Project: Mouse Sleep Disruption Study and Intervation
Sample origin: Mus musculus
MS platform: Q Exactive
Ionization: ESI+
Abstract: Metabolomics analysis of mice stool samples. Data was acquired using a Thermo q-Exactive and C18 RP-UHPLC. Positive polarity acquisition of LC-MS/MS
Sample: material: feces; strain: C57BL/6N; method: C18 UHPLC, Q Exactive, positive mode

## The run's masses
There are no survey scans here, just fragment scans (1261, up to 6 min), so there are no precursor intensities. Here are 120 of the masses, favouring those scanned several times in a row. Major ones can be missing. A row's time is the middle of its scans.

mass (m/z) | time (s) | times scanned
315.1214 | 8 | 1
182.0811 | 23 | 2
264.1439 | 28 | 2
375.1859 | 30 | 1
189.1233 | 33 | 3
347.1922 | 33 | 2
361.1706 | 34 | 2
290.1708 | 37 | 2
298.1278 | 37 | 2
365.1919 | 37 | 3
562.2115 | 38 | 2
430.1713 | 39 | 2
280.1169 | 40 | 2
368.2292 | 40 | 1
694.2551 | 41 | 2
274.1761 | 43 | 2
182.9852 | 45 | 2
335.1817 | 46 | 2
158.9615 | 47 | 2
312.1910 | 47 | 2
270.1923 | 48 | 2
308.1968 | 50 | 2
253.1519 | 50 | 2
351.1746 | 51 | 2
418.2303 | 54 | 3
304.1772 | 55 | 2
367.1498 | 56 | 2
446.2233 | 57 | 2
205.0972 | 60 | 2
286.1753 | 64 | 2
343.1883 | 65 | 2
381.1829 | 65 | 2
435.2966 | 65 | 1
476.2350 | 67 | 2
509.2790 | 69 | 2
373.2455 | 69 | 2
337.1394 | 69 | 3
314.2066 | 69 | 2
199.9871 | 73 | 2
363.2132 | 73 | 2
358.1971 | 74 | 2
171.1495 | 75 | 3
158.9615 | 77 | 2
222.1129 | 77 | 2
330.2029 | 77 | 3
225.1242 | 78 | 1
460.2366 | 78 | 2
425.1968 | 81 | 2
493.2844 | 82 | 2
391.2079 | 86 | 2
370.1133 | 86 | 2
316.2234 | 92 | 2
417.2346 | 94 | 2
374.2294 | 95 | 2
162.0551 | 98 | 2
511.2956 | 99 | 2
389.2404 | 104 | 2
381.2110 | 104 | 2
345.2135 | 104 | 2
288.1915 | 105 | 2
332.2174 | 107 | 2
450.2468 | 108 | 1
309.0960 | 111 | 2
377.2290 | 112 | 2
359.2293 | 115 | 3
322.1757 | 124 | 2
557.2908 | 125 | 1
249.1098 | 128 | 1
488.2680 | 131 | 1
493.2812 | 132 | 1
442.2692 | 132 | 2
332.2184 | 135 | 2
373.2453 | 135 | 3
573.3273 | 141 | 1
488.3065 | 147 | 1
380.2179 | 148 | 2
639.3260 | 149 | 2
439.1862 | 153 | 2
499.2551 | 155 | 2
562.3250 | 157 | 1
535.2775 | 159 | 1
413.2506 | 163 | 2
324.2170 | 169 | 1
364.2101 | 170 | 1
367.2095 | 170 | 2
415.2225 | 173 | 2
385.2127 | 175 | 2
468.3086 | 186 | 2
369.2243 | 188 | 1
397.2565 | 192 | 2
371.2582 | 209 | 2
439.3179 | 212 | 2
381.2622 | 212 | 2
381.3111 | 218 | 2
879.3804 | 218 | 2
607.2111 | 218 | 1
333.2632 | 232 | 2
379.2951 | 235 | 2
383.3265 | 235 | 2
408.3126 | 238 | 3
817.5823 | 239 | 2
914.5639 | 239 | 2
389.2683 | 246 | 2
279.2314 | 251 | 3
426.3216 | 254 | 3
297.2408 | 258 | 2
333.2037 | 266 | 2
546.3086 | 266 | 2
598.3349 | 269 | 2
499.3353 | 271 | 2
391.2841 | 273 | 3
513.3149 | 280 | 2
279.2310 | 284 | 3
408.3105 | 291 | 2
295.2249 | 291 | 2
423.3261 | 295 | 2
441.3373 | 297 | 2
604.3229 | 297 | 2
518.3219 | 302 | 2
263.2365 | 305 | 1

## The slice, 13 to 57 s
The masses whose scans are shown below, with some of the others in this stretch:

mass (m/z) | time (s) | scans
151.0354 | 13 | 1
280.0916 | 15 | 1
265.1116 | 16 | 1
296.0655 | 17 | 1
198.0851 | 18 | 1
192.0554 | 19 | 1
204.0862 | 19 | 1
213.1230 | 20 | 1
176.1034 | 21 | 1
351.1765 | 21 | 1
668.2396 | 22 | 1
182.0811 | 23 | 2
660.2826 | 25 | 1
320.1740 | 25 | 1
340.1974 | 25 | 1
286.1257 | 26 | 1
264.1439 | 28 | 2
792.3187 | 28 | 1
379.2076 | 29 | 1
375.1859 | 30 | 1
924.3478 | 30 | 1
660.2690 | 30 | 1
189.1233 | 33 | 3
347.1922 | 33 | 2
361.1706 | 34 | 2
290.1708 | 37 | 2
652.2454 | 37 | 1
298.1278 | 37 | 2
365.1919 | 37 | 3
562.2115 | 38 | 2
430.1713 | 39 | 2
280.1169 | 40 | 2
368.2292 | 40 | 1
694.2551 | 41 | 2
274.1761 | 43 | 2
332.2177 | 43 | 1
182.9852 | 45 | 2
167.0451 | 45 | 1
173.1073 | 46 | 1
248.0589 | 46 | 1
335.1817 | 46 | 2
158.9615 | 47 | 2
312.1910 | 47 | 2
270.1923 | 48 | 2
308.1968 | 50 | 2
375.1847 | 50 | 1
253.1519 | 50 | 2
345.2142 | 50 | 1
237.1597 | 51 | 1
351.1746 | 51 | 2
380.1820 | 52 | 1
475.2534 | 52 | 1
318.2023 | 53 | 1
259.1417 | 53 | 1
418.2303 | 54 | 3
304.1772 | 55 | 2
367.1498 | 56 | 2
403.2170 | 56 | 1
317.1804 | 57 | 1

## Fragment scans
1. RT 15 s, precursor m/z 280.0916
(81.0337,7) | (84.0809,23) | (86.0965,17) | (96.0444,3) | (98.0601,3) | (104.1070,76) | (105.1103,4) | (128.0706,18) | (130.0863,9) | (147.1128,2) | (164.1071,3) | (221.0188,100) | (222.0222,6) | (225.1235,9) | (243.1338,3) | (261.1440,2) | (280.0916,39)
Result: Likely Glycero-3-phosphocholine, C[N+](C)(C)CCOP(=O)([O-])OCC(O)CO (C8H20NO6P, [M+Na]+). (p = 0.82). Likely class: Glycerophospholipids.
Ranked candidates for C8H20NO6P [M+Na]+: 82% Glycero-3-phosphocholine, C[N+](C)(C)CCOP(=O)([O-])OCC(O)CO; 18% not listed
Peak formulas, by exact mass: 81.0337: C5H5O+; 84.0809: C5H10N+; 86.0965: C5H12N+; 104.1070: C5H14NO+ choline; 128.0706: C6H10NO2+; 130.0863: C6H12NO2+; 221.0188: C5H11NaO6P+ from *CCOP(=O)([O-])OCC(O)CO; 280.0916: C8H20NNaO6P+ precursor

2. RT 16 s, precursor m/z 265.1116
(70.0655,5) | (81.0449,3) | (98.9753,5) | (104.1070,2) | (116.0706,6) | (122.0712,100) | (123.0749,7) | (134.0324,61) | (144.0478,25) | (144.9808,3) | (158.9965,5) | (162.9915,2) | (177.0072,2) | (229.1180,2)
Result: Ion formula C12H17N4OS+; adduct and structure open. (p = 0.98). Likely class: Diazines. This scan alone may not settle the call.
Peak formulas, by exact mass: 70.0655: C4H8N+; 122.0712: C6H8N3+; 144.0478: C6H10NOS+

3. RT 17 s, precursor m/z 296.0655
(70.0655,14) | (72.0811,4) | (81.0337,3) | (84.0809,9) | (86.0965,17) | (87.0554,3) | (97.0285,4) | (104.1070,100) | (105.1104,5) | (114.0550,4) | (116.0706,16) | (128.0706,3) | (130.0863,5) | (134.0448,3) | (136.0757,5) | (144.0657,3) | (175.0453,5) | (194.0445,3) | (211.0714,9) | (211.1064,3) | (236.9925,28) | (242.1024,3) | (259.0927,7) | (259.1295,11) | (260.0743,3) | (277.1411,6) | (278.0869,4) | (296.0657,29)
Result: Elutes with scan 1, and the two masses fit one molecule, C8H20NO6P, as [M+Na]+ there and [M+K]+ here. Likely Glycero-3-phosphocholine, C[N+](C)(C)CCOP(=O)([O-])OCC(O)CO (C8H20NO6P, [M+K]+). (p = 0.86). Likely class: Glycerophospholipids.
Ranked candidates for C8H20NO6P [M+K]+: 86% Glycero-3-phosphocholine, C[N+](C)(C)CCOP(=O)([O-])OCC(O)CO; 14% not listed
Peak formulas, by exact mass: 70.0655: C4H8N+; 84.0809: C5H10N+; 86.0965: C5H12N+; 97.0285: C5H5O2+; 104.1070: C5H14NO+ choline; 116.0706: C5H10NO2+; 130.0863: C6H12NO2+; 136.0757: C8H10NO+; 236.9925: C5H11KO6P+ from *CCOP(=O)([O-])OCC(O)CO; 296.0657: C8H20KNO6P+ precursor

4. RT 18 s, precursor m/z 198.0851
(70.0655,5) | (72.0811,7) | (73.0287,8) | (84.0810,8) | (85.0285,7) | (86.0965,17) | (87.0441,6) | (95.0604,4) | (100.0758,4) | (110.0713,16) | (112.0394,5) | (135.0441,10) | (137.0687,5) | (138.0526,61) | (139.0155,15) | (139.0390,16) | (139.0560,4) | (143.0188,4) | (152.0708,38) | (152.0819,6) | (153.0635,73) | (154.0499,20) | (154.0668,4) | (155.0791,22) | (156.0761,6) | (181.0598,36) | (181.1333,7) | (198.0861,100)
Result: Likely Citrulline, NC(=O)NCCCC(N)C(=O)O (C6H13N3O3, [M+Na]+). (p = 0.78).
Ranked candidates for C6H13N3O3 [M+Na]+: 78% Citrulline, NC(=O)NCCCC(N)C(=O)O; 22% not listed
Peak formulas, by exact mass: 70.0655: C4H8N+; 72.0811: C4H10N+; 73.0287: C3H5O2+; 84.0810: C5H10N+; 85.0285: C4H5O2+; 86.0965: C5H12N+; 87.0441: C4H7O2+; 95.0604: C5H7N2+; 100.0758: C5H10NO+ (loss of CH3N2NaO2); 110.0713: C5H8N3+; 112.0394: C5H6NO2+; 137.0687: C5H10N2NaO+ (loss of CH3NO2); 138.0526: C5H9NNaO2+ (loss of CH4N2O); 153.0635: C5H10N2NaO2+ (loss of CH3NO); 155.0791: C5H12N2NaO2+ (loss of HNCO); 156.0761: C6H10N3O2+; 198.0861: C6H13N3NaO3+ precursor

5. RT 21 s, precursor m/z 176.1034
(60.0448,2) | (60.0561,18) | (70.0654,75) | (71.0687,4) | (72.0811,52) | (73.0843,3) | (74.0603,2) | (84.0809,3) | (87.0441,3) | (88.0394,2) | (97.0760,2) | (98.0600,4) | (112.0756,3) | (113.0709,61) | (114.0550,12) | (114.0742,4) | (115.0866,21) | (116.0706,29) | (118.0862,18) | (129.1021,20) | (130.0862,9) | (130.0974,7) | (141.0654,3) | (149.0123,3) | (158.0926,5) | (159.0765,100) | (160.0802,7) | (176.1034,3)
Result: Comes out with scan 4, and together they fit one molecule, C6H13N3O3, as [M+Na]+ there and [M+H]+ here. C6H13N3O3, [M+H]+: Citrulline or an isomer (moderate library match). NC(=O)NCCCC(N)C(=O)O. (Carboxylic acids and derivatives).
Peak formulas, by exact mass: 70.0654: C4H8N+; 97.0760: C5H9N2+ (loss of CH5NO3); 113.0709: C5H9N2O+ (loss of CH5NO2); 114.0550: C5H8NO2+ (loss of CH6N2O); 115.0866: C5H11N2O+ (loss of CH3NO2); 116.0706: C5H10NO2+ (loss of CH4N2O); 130.0974: C5H12N3O+ (loss of CH2O2); 141.0654: C6H9N2O2+ (loss of H2O + NH3); 159.0765: C6H11N2O3+ (loss of NH3); 176.1034: C6H14N3O3+ precursor

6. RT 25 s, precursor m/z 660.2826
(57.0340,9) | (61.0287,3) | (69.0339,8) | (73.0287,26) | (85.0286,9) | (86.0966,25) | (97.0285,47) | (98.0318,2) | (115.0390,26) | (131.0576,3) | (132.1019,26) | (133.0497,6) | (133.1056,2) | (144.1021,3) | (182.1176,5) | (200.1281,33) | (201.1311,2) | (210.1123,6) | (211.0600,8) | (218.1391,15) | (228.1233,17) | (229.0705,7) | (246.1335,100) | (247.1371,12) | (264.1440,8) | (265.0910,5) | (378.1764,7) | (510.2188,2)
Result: Fragments with one fitting formula: 115.0390 C5H7O3+, 86.0966 C5H12N+, 85.0286 C4H5O2+, 73.0287 C3H5O2+, 69.0339 C4H5O+, 57.0340 C3H5O+. Commonly read as 86.0966 (leucine or isoleucine immonium), though other structures fit. Candidate ion formulas, none certain: C30H46NO15+ 0.14. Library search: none.

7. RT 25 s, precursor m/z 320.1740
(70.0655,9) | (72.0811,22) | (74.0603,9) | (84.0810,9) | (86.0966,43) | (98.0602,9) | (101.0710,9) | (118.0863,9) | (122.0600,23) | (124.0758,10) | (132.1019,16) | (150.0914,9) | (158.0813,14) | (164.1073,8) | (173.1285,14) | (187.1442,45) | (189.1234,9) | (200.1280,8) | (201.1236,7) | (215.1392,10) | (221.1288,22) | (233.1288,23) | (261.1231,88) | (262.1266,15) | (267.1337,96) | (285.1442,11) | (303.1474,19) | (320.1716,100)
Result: Mass differences fit NH3 to 303.1474. Fragments with one fitting formula: 164.1073 C10H14NO+, 158.0813 C7H12NO3+, 118.0863 C5H12NO2+, 101.0710 C4H9N2O+, 86.0966 C5H12N+, 84.0810 C5H10N+, 74.0603 C3H8NO+, 72.0811 C4H10N+, 70.0655 C4H8N+. Commonly read as 86.0966 (leucine or isoleucine immonium), though other structures fit. No confident formula. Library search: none.

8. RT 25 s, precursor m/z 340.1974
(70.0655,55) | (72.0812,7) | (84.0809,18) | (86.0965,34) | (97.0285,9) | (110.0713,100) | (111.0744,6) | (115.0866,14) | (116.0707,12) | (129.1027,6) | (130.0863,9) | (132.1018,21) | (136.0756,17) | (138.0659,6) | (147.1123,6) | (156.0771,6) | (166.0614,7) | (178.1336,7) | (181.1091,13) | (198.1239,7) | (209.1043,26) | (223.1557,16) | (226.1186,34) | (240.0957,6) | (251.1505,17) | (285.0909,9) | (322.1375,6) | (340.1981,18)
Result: [M+H]+ of C15H25N5O4; a weak lead is CC(C)CC(N)C(=O)NC(Cc1cnc[nH]1)C(=O)NC(C)C(=O)O or something close to it. (p = 0.50). Likely class: Polypeptides.
Peak formulas, by exact mass: 70.0655: C4H8N+; 72.0812: C4H10N+; 84.0809: C5H10N+; 86.0965: C5H12N+; 97.0285: C5H5O2+; 110.0713: C5H8N3+; 115.0866: C5H11N2O+; 116.0707: C5H10NO2+; 129.1027: C6H13N2O+; 130.0863: C6H12NO2+; 132.1018: C6H14NO2+; 136.0756: C8H10NO+; 138.0659: C6H8N3O+; 147.1123: C6H15N2O2+; 156.0771: C6H10N3O2+; 166.0614: C7H8N3O2+; 178.1336: C10H16N3+; 181.1091: C8H13N4O+; 198.1239: C9H16N3O2+; 223.1557: C11H19N4O+; 226.1186: C10H16N3O3+; 251.1505: C12H19N4O2+ (loss of C3H7NO2); 340.1981: C15H26N5O4+ precursor

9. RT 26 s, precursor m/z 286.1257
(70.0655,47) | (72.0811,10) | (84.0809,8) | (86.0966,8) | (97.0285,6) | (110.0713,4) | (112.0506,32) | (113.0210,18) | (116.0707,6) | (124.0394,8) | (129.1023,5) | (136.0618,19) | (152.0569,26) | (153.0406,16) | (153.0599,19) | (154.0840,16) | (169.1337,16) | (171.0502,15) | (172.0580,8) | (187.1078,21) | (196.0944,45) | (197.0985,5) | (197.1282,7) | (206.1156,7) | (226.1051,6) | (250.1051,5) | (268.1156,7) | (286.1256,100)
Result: Best ion formula, uncertain: C11H21NNaO6+. Another ion of the same compound would help confirm this. (p = 0.89).
Peak formulas, by exact mass: 70.0655: C4H8N+; 72.0811: C4H10N+; 84.0809: C5H10N+; 86.0966: C5H12N+; 97.0285: C5H5O2+; 113.0210: C3H6NaO3+; 116.0707: C5H10NO2+; 124.0394: C6H6NO2+; 154.0840: C6H13NNaO2+; 172.0580: C5H11NNaO4+; 196.0944: C8H15NNaO3+ (loss of C3H6O3); 206.1156: C10H17NNaO2+ (loss of CH4O4); 226.1051: C9H17NNaO4+ (loss of C2H4O2); 268.1156: C11H19NNaO5+ (loss of H2O); 286.1256: C11H21NNaO6+ precursor

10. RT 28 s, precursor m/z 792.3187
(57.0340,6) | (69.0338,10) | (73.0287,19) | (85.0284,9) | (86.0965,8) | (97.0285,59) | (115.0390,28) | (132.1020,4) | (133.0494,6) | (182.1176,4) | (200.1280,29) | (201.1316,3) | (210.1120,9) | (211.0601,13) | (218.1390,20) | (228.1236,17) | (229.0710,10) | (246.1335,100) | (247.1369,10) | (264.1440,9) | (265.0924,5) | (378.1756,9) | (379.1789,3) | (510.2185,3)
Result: Best ion formula, uncertain: C31H54NO22+. (p = 0.54).
Peak formulas, by exact mass: 57.0340: C3H5O+; 69.0338: C4H5O+; 73.0287: C3H5O2+; 85.0284: C4H5O2+; 86.0965: C5H12N+; 97.0285: C5H5O2+; 115.0390: C5H7O3+; 132.1020: C6H14NO2+; 133.0494: C5H9O4+; 200.1280: C10H18NO3+; 210.1120: C11H16NO3+; 211.0601: C10H11O5+; 218.1390: C10H20NO4+; 228.1236: C11H18NO4+; 229.0710: C10H13O6+; 246.1335: C11H20NO5+; 264.1440: C11H22NO6+; 265.0924: C10H17O8+; 378.1756: C16H28NO9+

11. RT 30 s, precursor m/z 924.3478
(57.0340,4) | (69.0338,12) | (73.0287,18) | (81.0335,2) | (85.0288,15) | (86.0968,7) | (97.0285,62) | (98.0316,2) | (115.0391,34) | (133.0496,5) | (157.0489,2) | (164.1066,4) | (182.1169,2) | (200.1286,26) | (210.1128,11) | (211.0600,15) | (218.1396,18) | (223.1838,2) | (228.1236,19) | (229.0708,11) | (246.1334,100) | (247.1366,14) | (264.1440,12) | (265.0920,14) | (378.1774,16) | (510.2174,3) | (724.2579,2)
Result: Fragments with one fitting formula: 115.0391 C5H7O3+, 86.0968 C5H12N+, 85.0288 C4H5O2+, 73.0287 C3H5O2+, 69.0338 C4H5O+. No confident formula. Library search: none.

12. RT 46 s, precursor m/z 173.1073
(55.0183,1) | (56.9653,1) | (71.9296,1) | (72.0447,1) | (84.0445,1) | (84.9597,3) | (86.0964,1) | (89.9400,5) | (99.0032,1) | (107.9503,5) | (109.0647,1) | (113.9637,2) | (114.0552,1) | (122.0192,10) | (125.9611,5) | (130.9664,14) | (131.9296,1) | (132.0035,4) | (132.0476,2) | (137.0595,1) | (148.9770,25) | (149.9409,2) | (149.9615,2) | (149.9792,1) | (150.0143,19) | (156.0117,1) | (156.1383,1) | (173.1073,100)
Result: No confident formula. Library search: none.

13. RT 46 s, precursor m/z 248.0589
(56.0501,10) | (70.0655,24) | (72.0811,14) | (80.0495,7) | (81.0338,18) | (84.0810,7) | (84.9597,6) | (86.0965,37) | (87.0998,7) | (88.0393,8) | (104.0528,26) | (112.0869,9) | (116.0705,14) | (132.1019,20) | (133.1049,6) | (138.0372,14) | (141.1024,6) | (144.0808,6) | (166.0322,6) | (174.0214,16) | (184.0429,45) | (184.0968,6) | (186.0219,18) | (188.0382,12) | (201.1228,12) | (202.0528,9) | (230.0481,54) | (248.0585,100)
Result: Ion C9H14NO5S+, likely [M+H]+ of C9H13NO5S; structure open. (p = 0.76).
Peak formulas, by exact mass: 56.0501: C3H6N+; 70.0655: C4H8N+; 72.0811: C4H10N+; 80.0495: C5H6N+; 81.0338: C5H5O+; 84.0810: C5H10N+; 86.0965: C5H12N+; 88.0393: C3H6NO2+; 104.0528: C4H10NS+; 116.0705: C5H10NO2+; 132.1019: C6H14NO2+; 138.0372: C7H8NS+; 166.0322: C8H8NOS+; 174.0214: C6H8NO3S+ (loss of C3H6O2); 184.0429: C8H10NO2S+ (loss of CH2O2 + H2O); 184.0968: C9H14NO3+ (loss of O2S); 186.0219: C7H8NO3S+ (loss of C2H6O2); 188.0382: C7H10NO3S+ (loss of C2H4O2); 202.0528: C8H12NO3S+ (loss of CH2O2); 230.0481: C9H12NO4S+ (loss of H2O); 248.0585: C9H14NO5S+ precursor

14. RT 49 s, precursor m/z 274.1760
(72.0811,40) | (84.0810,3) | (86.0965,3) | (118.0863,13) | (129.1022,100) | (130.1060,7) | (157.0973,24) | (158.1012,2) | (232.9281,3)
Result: Ion C12H24N3O4+, likely [M+H]+ of C12H23N3O4; structure open. (p = 1.00).
Ranked candidates for C12H23N3O4 [M+H]+: 45% Gly-Val-Val, CC(C)C(NC(=O)C(NC(=O)CN)C(C)C)C(=O)O; 5% Val-Gly-Val, CC(C)C(N)C(=O)NCC(=O)NC(C(=O)O)C(C)C; 50% not listed
Peak formulas, by exact mass: 72.0811: C4H10N+; 118.0863: C5H12NO2+; 129.1022: C6H13N2O+; 157.0973: C7H13N2O2+

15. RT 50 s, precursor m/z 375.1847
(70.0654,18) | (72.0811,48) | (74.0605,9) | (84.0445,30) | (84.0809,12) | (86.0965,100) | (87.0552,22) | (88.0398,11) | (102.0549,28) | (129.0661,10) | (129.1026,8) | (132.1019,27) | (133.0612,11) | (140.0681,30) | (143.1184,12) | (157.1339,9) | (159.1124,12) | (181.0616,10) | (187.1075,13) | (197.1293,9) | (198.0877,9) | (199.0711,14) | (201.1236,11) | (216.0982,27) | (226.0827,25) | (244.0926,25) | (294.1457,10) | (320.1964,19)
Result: Ion C15H27N4O7+, likely [M+H]+ of C15H26N4O7; structure open. (p = 0.97).
Peak formulas, by exact mass: 70.0654: C4H8N+; 72.0811: C4H10N+; 74.0605: C3H8NO+; 84.0445: C4H6NO+; 84.0809: C5H10N+; 86.0965: C5H12N+; 87.0552: C3H7N2O+; 88.0398: C3H6NO2+; 102.0549: C4H8NO2+; 129.0661: C5H9N2O2+; 129.1026: C6H13N2O+; 132.1019: C6H14NO2+; 133.0612: C4H9N2O3+; 143.1184: C7H15N2O+; 157.1339: C8H17N2O+; 159.1124: C7H15N2O2+; 181.0616: C8H9N2O3+; 187.1075: C8H15N2O3+; 197.1293: C10H17N2O2+; 198.0877: C8H12N3O3+; 199.0711: C8H11N2O4+; 201.1236: C9H17N2O3+; 216.0982: C8H14N3O4+; 226.0827: C9H12N3O4+; 244.0926: C9H14N3O5+; 294.1457: C14H20N3O4+

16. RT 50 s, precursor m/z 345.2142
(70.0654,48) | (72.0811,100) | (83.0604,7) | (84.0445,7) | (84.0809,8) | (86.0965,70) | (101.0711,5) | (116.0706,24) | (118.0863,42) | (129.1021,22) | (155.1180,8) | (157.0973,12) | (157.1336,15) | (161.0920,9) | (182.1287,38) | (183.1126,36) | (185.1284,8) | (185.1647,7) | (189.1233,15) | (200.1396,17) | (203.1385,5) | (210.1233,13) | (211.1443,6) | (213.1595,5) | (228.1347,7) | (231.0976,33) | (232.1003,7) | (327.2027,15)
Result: Ion C15H29N4O5+, likely [M+H]+ of C15H28N4O5; structure open. (p = 0.96).
Peak formulas, by exact mass: 70.0654: C4H8N+; 72.0811: C4H10N+; 83.0604: C4H7N2+; 84.0445: C4H6NO+; 84.0809: C5H10N+; 86.0965: C5H12N+; 101.0711: C4H9N2O+; 116.0706: C5H10NO2+; 118.0863: C5H12NO2+; 129.1021: C6H13N2O+; 155.1180: C8H15N2O+; 157.0973: C7H13N2O2+; 157.1336: C8H17N2O+; 161.0920: C6H13N2O3+; 182.1287: C9H16N3O+; 183.1126: C9H15N2O2+; 185.1284: C9H17N2O2+; 185.1647: C10H21N2O+; 189.1233: C8H17N2O3+; 200.1396: C9H18N3O2+; 203.1385: C9H19N2O3+; 210.1233: C10H16N3O2+; 211.1443: C11H19N2O2+; 213.1595: C11H21N2O2+; 228.1347: C10H18N3O3+; 231.0976: C9H15N2O5+; 327.2027: C15H27N4O4+ (loss of H2O)

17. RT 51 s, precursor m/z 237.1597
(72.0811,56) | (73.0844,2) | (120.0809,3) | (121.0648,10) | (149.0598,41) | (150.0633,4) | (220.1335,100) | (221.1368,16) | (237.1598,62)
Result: Ion C13H21N2O2+, likely [M+H]+ of C13H20N2O2; structure open. (p = 0.97). Likely class: Benzene and substituted derivatives.
Ranked candidates for C13H20N2O2 [M+H]+: 10% N-(4-aminobutyl)-3-(2-hydroxyphenyl)propanamide, NCCCCNC(=O)CCc1ccccc1O; 8% N-(4-aminobutyl)-3-(4-hydroxyphenyl)propanimidic acid, NCCCCNC(=O)CCc1ccc(O)cc1; 3% NCCCCNC(=O)CCc1cccc(O)c1 (in silico); 79% not listed
Peak formulas, by exact mass: 72.0811: C4H10N+; 121.0648: C8H9O+; 149.0598: C9H9O2+ (loss of C4H12N2); 220.1335: C13H18NO2+ (loss of NH3); 237.1598: C13H21N2O2+ precursor

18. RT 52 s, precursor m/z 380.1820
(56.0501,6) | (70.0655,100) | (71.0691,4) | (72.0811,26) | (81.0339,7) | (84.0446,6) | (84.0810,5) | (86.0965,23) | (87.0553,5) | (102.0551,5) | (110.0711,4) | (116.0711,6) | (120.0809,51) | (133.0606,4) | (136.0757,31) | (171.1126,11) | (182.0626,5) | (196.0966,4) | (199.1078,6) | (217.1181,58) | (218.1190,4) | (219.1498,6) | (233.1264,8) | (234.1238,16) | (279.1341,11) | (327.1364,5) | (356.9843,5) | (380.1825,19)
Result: Ion C18H26N3O6+, likely [M+H]+ of C18H25N3O6; structure open. (p = 0.92).
Peak formulas, by exact mass: 56.0501: C3H6N+; 70.0655: C4H8N+; 72.0811: C4H10N+; 81.0339: C5H5O+; 84.0446: C4H6NO+; 84.0810: C5H10N+; 86.0965: C5H12N+; 87.0553: C3H7N2O+; 102.0551: C4H8NO2+; 110.0711: C5H8N3+; 116.0711: C5H10NO2+; 133.0606: C4H9N2O3+; 136.0757: C8H10NO+; 171.1126: C8H15N2O2+; 199.1078: C9H15N2O3+; 217.1181: C9H17N2O4+; 219.1498: C13H19N2O+; 234.1238: C12H16N3O2+; 279.1341: C14H19N2O4+; 380.1825: C18H26N3O6+ precursor

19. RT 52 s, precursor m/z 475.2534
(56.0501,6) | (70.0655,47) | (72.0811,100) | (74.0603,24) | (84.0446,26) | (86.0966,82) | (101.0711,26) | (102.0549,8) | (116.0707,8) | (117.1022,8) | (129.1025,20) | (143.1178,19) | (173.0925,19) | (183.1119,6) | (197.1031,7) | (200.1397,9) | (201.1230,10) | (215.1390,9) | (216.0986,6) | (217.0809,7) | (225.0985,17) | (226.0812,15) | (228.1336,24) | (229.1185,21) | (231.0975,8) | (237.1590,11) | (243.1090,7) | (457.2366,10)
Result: Ion C19H35N6O8+, likely [M+H]+ of C19H34N6O8; structure open. (p = 0.90). Likely class: Polypeptides.
Ranked candidates for C19H34N6O8 [M+H]+: 9% CC(C)CC(NC(=O)C(NC(=O)C(CC(N)=O)NC(=O)C(N)CCC(N)=O)C(C)O)C(=O)O (in silico); 4% CCC(C)C(NC(=O)C(NC(=O)C(CC(N)=O)NC(=O)C(N)CCC(N)=O)C(C)O)C(=O)O (in silico); 87% not listed
Peak formulas, by exact mass: 56.0501: C3H6N+; 70.0655: C4H8N+; 72.0811: C4H10N+; 74.0603: C3H8NO+; 84.0446: C4H6NO+; 86.0966: C5H12N+; 101.0711: C4H9N2O+; 102.0549: C4H8NO2+; 116.0707: C5H10NO2+; 117.1022: C5H13N2O+; 129.1025: C6H13N2O+; 143.1178: C7H15N2O+; 173.0925: C7H13N2O3+; 183.1119: C9H15N2O2+; 200.1397: C9H18N3O2+; 201.1230: C9H17N2O3+; 215.1390: C10H19N2O3+; 216.0986: C8H14N3O4+; 217.0809: C8H13N2O5+; 225.0985: C9H13N4O3+; 226.0812: C9H12N3O4+; 228.1336: C10H18N3O3+; 237.1590: C13H21N2O2+; 243.1090: C9H15N4O4+

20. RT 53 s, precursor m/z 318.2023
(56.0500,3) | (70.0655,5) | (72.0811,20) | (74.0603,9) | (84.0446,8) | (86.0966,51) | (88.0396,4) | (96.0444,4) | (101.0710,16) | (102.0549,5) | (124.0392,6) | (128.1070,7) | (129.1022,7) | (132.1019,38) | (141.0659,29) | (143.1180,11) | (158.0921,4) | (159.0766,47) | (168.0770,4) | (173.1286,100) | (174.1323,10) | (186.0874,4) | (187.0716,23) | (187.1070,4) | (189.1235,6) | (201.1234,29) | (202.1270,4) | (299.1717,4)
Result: Ion C14H28N3O5+, likely [M+H]+ of C14H27N3O5; structure open. (p = 0.97). Likely class: Polypeptides.
Ranked candidates for C14H27N3O5 [M+H]+: 15% Thr-Val-Val, CC(C)C(NC(=O)C(NC(=O)C(N)C(C)O)C(C)C)C(=O)O; 3% Ser-Leu-Val, CC(C)CC(NC(=O)C(N)CO)C(=O)NC(C(=O)O)C(C)C; 82% not listed
Peak formulas, by exact mass: 70.0655: C4H8N+; 72.0811: C4H10N+; 74.0603: C3H8NO+; 84.0446: C4H6NO+; 86.0966: C5H12N+; 88.0396: C3H6NO2+; 96.0444: C5H6NO+; 101.0710: C4H9N2O+; 102.0549: C4H8NO2+; 124.0392: C6H6NO2+; 128.1070: C7H14NO+; 129.1022: C6H13N2O+; 132.1019: C6H14NO2+; 141.0659: C6H9N2O2+; 143.1180: C7H15N2O+; 159.0766: C6H11N2O3+; 168.0770: C7H10N3O2+; 173.1286: C8H17N2O2+; 186.0874: C7H12N3O3+; 187.0716: C7H11N2O4+; 189.1235: C8H17N2O3+; 201.1234: C9H17N2O3+

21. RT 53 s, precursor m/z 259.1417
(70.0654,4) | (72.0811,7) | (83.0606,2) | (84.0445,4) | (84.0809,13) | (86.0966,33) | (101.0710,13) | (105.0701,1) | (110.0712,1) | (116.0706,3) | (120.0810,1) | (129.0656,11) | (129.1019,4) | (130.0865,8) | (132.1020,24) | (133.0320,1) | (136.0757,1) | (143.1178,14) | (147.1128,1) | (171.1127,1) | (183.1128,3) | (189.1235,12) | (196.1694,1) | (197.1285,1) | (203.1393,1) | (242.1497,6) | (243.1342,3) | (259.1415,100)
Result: Comes out with scan 17, and the two masses fit one molecule, C13H20N2O2, as [M+H]+ there and [M+Na]+ here. Tentatively N-(4-aminobutyl)-3-(4-hydroxyphenyl)propanimidic acid, NCCCCNC(=O)CCc1ccc(O)cc1 (C13H20N2O2, [M+Na]+). Another ion of the same compound would help confirm this. (p = 0.54).
Peak formulas, by exact mass: 70.0654: C4H8N+; 72.0811: C4H10N+; 83.0606: C4H7N2+; 84.0445: C4H6NO+; 84.0809: C5H10N+; 86.0966: C5H12N+; 101.0710: C4H9N2O+; 105.0701: C8H9+; 116.0706: C5H10NO2+; 129.0656: C5H9N2O2+; 129.1019: C6H13N2O+; 130.0865: C6H12NO2+; 132.1020: C6H14NO2+; 136.0757: C8H10NO+; 143.1178: C7H15N2O+; 147.1128: C6H15N2O2+; 183.1128: C9H15N2O2+ (loss of C4H5Na); 259.1415: C13H20N2NaO2+ precursor

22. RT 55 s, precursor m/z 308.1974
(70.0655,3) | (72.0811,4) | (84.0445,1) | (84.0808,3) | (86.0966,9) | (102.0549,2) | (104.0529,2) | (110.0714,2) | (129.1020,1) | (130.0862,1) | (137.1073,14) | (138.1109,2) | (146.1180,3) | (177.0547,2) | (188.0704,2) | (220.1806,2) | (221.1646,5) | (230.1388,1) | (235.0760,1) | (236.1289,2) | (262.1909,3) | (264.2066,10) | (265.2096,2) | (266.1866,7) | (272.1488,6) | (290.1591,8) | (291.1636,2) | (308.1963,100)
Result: Ion formula C16H26N3O3+; adduct and structure open. (p = 0.99).
Peak formulas, by exact mass: 70.0655: C4H8N+; 72.0811: C4H10N+; 84.0445: C4H6NO+; 84.0808: C5H10N+; 86.0966: C5H12N+; 102.0549: C4H8NO2+; 110.0714: C5H8N3+; 129.1020: C6H13N2O+; 130.0862: C6H12NO2+; 137.1073: C8H13N2+; 146.1180: C7H16NO2+; 177.0547: C10H9O3+; 220.1806: C13H22N3+ (loss of C3H4O3); 221.1646: C13H21N2O+ (loss of C3H5NO2); 236.1289: C13H18NO3+ (loss of C3H8N2); 262.1909: C15H24N3O+ (loss of CH2O2); 264.2066: C15H26N3O+ (loss of CO2); 266.1866: C14H24N3O2+ (loss of C2H2O); 308.1963: C16H26N3O3+ precursor

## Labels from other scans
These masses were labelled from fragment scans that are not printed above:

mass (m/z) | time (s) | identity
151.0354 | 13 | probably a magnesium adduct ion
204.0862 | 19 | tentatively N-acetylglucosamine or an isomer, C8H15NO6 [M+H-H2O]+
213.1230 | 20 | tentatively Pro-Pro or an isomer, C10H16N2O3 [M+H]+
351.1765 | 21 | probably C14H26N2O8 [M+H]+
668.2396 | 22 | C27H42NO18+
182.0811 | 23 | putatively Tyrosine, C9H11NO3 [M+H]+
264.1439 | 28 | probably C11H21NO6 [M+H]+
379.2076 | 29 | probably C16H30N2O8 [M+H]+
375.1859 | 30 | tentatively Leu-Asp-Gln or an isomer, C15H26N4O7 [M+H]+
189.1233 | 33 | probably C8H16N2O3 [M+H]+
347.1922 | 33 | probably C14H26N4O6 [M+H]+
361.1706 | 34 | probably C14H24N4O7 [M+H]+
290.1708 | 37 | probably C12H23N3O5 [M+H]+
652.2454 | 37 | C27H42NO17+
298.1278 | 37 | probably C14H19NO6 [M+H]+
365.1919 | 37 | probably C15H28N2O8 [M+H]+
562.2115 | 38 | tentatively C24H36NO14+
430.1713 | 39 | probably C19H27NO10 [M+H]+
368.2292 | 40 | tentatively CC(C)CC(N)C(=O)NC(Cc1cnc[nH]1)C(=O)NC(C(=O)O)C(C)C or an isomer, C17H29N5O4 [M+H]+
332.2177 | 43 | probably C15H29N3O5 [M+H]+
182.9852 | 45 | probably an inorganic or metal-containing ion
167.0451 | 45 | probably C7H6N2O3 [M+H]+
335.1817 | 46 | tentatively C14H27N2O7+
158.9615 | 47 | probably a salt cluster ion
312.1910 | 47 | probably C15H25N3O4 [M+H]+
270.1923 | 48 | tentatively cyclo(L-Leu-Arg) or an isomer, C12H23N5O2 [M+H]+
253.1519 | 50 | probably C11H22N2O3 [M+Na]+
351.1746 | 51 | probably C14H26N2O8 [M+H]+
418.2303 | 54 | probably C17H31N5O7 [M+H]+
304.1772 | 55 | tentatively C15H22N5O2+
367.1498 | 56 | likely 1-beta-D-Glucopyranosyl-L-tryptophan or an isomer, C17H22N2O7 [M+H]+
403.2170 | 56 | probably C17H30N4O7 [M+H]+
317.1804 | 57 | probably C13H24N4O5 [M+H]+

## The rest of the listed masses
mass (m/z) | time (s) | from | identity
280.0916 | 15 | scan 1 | likely Glycero-3-phosphocholine, C8H20NO6P [M+Na]+
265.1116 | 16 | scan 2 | probably C12H17N4OS+
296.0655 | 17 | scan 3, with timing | probably [M+K]+ of the molecule that gives 280.0916 (likely Glycero-3-phosphocholine)
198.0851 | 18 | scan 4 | likely Citrulline, C6H13N3O3 [M+Na]+
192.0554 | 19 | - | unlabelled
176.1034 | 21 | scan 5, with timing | probably [M+H]+ of the molecule that gives 198.0851 (likely Citrulline)
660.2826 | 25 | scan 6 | unlabelled
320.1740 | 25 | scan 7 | unlabelled
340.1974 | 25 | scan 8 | tentatively CC(C)CC(N)C(=O)NC(Cc1cnc[nH]1)C(=O)NC(C)C(=O)O or an isomer, C15H25N5O4 [M+H]+
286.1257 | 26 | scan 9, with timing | probably [M+Na]+ of the molecule that gives 264.1439 (C11H21NO6)
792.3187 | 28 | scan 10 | tentatively C31H54NO22+
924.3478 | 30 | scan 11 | unlabelled
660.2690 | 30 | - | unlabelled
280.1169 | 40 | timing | probably [M+H-H2O]+ of the molecule that gives 298.1278 (C14H19NO6)
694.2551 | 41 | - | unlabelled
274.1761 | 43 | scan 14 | probably C12H23N3O4 [M+H]+
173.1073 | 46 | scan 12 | unlabelled
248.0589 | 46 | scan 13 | probably C9H13NO5S [M+H]+
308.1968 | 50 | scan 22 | C16H26N3O3+
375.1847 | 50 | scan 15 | probably C15H26N4O7 [M+H]+
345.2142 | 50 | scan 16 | probably C15H28N4O5 [M+H]+
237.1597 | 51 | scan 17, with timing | probably [M+H]+ of the molecule that gives 259.1417 (C13H20N2O2)
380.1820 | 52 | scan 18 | probably C18H25N3O6 [M+H]+
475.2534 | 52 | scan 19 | probably C19H34N6O8 [M+H]+
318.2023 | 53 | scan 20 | probably C14H27N3O5 [M+H]+
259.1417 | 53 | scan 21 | tentatively N-(4-aminobutyl)-3-(4-hydroxyphenyl)propanimidic acid, C13H20N2O2 [M+Na]+

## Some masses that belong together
- At 15 s, 2 masses probably come from one molecule, likely Glycero-3-phosphocholine (C8H20NO6P): 280.0916 [M+Na]+ and 296.0655 [M+K]+.
- At 18 s, 2 masses probably come from one molecule, likely Citrulline (C6H13N3O3): 198.0851 [M+Na]+ and 176.1034 [M+H]+.
- At 28 s, 2 masses probably come from one molecule, C11H21NO6: 264.1439 [M+H]+ and 286.1257 [M+Na]+.
- At 37 s, 2 masses probably come from one molecule, C14H19NO6: 298.1278 [M+H]+ and 280.1169 [M+H-H2O]+.
- At 53 s, 2 masses probably come from one molecule, tentatively N-(4-aminobutyl)-3-(4-hydroxyphenyl)propanimidic acid (C13H20N2O2): 259.1417 [M+Na]+ and 237.1597 [M+H]+.